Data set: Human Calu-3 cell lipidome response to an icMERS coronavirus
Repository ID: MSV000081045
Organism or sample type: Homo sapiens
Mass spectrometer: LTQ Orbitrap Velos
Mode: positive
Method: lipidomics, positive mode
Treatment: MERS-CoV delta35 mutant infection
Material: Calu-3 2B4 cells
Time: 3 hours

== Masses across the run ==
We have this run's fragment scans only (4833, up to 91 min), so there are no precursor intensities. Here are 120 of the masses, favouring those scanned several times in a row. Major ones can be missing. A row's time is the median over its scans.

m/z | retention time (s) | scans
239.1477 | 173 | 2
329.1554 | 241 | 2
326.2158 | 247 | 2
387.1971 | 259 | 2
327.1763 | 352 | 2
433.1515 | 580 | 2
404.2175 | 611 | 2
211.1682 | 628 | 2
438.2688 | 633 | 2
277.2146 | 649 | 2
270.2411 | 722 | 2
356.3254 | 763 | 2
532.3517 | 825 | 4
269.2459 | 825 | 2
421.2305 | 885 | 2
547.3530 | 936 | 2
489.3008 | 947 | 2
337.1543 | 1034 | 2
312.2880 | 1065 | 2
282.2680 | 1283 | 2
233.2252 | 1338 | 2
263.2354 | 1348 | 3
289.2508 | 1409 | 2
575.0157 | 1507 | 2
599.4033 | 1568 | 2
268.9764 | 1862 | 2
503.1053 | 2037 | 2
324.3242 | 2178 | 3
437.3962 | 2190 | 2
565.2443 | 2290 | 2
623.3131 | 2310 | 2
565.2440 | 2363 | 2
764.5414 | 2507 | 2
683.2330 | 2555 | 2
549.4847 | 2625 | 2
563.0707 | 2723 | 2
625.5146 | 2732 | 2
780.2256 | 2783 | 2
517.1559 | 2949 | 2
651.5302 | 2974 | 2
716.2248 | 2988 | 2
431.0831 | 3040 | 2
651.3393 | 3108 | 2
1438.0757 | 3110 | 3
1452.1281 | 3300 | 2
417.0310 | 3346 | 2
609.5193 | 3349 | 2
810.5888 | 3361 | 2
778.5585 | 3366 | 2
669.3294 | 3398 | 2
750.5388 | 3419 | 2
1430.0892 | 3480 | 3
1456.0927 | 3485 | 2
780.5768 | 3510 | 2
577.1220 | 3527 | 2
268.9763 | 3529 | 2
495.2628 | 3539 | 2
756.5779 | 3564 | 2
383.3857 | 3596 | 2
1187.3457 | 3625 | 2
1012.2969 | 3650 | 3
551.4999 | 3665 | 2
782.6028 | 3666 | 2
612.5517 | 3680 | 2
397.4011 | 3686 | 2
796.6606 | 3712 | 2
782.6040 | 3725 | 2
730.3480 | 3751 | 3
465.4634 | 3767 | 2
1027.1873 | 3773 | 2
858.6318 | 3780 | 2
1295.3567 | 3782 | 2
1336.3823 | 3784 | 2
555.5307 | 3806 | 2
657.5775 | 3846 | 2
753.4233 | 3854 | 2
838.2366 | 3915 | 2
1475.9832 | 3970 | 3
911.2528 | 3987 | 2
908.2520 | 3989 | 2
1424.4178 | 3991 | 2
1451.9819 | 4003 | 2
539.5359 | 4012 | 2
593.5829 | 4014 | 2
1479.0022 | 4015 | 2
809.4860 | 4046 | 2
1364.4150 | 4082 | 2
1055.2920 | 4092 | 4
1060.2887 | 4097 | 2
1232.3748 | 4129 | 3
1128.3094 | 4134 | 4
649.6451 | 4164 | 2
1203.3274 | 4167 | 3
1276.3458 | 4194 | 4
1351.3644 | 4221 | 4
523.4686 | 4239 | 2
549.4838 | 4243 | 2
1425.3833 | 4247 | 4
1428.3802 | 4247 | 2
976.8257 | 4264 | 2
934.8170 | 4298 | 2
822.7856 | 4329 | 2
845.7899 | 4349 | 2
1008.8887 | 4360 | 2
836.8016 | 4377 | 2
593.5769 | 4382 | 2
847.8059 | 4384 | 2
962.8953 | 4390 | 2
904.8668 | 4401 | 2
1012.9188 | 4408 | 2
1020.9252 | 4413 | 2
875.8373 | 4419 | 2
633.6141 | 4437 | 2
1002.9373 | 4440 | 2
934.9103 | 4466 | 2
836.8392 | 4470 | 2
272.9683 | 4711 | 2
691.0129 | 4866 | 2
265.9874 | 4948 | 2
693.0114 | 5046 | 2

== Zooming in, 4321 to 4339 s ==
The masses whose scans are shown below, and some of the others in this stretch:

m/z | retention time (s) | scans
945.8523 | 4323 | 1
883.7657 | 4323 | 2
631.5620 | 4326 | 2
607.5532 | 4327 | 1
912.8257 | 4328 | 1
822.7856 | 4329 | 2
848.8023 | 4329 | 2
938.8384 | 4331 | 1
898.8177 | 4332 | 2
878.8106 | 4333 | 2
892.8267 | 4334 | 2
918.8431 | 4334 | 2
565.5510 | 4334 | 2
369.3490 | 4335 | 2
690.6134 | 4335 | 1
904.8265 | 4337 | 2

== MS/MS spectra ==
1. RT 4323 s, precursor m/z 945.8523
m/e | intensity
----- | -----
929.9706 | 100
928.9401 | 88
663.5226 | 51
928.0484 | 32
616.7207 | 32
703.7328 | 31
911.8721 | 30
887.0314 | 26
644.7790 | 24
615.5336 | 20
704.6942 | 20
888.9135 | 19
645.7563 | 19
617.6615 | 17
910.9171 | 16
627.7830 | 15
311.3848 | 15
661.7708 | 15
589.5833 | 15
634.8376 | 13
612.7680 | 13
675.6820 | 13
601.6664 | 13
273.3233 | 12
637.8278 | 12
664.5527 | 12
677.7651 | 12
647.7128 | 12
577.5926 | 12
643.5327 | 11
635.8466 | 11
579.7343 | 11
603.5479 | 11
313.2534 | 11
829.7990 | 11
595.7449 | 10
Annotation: Tentative composition C59H113N2O6+. This ion alone may not settle the call. Much of the strong signal is not assigned to this ion.

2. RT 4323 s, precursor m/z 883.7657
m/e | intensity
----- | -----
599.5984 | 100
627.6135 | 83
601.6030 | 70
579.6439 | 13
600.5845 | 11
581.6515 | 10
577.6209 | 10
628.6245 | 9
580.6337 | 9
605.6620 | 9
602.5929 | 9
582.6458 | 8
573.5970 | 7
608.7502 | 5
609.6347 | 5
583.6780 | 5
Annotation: The ion is C55H104NaO6+. This scan alone may not settle the call.

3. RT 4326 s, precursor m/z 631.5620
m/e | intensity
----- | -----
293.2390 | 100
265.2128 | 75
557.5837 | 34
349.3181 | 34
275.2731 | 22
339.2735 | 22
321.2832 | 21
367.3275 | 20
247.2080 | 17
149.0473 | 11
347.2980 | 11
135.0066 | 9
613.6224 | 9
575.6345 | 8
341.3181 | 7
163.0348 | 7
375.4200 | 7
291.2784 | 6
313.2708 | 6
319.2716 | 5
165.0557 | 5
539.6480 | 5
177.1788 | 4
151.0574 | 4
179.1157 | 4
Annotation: The ion is C41H75O4+. This scan alone may not settle the call.

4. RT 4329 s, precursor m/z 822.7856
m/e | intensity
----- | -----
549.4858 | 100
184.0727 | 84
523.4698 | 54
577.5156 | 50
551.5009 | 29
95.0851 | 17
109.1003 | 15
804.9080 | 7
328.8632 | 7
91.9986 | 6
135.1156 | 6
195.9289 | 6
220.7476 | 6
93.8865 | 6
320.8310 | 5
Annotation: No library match. No formula scored well. Low-mass fragments fit 109.1003 C8H13+, 95.0851 C7H11+.

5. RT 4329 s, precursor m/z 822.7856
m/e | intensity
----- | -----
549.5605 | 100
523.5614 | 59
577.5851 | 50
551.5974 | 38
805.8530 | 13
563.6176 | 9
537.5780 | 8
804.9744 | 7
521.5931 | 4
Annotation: Tentative composition C52H104NO5+. (p = 0.74).
Fragment ions:
  549.5605 = C37H73O2+

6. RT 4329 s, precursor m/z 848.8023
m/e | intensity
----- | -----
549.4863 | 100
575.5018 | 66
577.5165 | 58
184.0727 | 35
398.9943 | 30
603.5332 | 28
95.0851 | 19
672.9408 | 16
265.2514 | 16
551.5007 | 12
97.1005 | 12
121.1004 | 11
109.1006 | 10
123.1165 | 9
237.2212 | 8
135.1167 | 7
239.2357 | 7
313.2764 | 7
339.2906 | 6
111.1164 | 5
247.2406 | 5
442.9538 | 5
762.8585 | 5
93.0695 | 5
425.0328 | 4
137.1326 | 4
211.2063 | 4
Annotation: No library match. No formula scored well. Low-mass fragments fit 135.1167 C10H15+, 123.1165 C9H15+, 121.1004 C9H13+, 111.1164 C8H15+, 109.1006 C8H13+, 97.1005 C7H13+, 95.0851 C7H11+.

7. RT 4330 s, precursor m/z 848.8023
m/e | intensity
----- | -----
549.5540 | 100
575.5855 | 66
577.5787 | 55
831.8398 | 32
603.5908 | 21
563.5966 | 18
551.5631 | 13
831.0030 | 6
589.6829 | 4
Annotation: Tentative composition C54H106NO5+. This scan alone may not settle the call.

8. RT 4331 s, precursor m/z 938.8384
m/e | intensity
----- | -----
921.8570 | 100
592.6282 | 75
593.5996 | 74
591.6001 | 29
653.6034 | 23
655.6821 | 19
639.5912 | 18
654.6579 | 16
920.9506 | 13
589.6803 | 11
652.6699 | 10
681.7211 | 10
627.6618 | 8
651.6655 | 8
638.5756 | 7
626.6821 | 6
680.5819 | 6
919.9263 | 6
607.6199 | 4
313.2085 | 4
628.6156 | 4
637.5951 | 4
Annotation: Tentative composition C61H110NO5+. The selected precursor is its M+2 isotope peak.

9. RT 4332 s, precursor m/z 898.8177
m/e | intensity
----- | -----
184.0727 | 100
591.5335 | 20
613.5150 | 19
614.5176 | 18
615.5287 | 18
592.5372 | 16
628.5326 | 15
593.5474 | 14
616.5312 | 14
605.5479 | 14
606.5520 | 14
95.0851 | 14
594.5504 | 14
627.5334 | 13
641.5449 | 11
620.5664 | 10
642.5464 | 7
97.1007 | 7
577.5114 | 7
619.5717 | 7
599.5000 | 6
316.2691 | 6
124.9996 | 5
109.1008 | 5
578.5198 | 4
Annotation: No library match. No formula scored well. Low-mass fragments fit 97.1007 C7H13+, 95.0851 C7H11+.

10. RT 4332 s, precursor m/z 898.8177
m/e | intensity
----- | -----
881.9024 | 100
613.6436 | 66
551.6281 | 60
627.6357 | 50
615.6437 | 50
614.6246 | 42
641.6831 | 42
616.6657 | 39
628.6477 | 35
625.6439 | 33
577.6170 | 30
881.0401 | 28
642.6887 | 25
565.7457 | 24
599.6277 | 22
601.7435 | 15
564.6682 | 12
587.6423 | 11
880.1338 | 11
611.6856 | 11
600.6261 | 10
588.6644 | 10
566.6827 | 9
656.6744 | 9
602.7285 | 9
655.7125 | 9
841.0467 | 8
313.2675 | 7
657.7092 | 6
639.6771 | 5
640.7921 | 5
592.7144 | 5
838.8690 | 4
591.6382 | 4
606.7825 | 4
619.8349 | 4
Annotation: Tentative composition C58H108NO5+. This scan alone may not settle the call.

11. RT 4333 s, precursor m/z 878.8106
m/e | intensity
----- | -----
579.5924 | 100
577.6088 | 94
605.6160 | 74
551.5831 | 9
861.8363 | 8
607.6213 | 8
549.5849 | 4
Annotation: Tentative composition C55H108NO6+. This scan alone may not settle the call.

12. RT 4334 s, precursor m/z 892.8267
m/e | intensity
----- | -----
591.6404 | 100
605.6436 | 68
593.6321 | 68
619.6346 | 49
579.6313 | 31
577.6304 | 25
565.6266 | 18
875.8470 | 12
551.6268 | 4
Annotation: Tentative composition C56H110NO6+. (p = 0.85).
Fragment ions:
  565.6266 = C39H81O+
  591.6404 = C41H83O+

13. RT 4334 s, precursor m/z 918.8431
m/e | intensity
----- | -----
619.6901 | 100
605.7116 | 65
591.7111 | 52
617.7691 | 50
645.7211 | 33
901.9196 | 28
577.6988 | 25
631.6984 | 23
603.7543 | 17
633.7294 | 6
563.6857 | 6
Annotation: Tentative composition C58H112NO6+.

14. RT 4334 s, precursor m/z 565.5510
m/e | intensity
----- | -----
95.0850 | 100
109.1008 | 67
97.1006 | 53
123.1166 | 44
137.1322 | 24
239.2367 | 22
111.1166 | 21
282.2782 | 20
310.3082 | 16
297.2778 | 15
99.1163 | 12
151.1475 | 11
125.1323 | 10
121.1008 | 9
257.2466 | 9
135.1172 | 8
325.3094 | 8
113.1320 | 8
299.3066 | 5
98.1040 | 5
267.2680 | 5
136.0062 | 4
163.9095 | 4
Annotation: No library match. Formula candidates: C37H73O3+, score 0.72. If right, neutral C37H72O3, [M+H]+. Under C37H73O3+: fragments: 325.3094 C21H41O2+, 297.2778 C19H37O2+, 267.2680 C18H35O+, 257.2466 C16H33O2+, 239.2367 C16H31O+, 151.1475 C11H19+, 137.1322 C10H17+, 135.1172 C10H15+, 125.1323 C9H17+, 123.1166 C9H15+, 121.1008 C9H13+, 113.1320 C8H17+, 111.1166 C8H15+, 109.1008 C8H13+, 99.1163 C7H15+, 97.1006 C7H13+, 95.0850 C7H11+.

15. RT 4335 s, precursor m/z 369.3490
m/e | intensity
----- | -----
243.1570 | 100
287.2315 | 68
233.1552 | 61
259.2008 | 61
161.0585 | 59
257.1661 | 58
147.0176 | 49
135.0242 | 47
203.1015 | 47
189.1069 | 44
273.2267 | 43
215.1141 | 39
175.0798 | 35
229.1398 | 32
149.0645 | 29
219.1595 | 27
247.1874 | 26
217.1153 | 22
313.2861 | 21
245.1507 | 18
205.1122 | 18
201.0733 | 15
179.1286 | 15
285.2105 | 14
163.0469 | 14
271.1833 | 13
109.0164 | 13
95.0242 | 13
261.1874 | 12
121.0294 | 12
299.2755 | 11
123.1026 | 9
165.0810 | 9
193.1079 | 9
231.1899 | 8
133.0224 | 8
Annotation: The ion is C27H45+. This scan alone may not settle the call. Much of the strong signal is not assigned to this ion.

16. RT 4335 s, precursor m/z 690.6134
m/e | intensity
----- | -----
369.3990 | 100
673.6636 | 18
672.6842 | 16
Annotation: Tentative composition C47H80NO2+. This scan alone may not settle the call.

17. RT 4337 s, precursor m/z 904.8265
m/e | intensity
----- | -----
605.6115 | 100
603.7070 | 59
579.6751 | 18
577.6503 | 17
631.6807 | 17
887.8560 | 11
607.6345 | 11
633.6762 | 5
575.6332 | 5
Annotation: The ion is C57H110NO6+. This scan alone may not settle the call. (p = 0.90)

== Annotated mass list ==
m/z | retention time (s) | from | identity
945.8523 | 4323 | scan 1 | tentatively C59H113N2O6+ (the spectrum may be mixed)
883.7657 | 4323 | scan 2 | probably C55H104NaO6+
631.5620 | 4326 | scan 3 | probably C41H75O4+
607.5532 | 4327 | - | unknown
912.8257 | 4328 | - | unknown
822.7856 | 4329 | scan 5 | tentatively C52H104NO5+
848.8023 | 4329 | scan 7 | tentatively C54H106NO5+
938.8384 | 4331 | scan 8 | perhaps an isotope peak of C61H110NO5+
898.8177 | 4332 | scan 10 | tentatively C58H108NO5+
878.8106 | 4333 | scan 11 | tentatively C55H108NO6+
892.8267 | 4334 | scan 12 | tentatively C56H110NO6+
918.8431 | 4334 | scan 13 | tentatively C58H112NO6+
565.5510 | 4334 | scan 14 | unknown
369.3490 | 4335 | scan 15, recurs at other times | probably C27H45+ (the spectrum may be mixed) (perhaps background, or a peak's tail)
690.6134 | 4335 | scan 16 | tentatively C47H80NO2+
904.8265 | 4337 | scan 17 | probably C57H110NO6+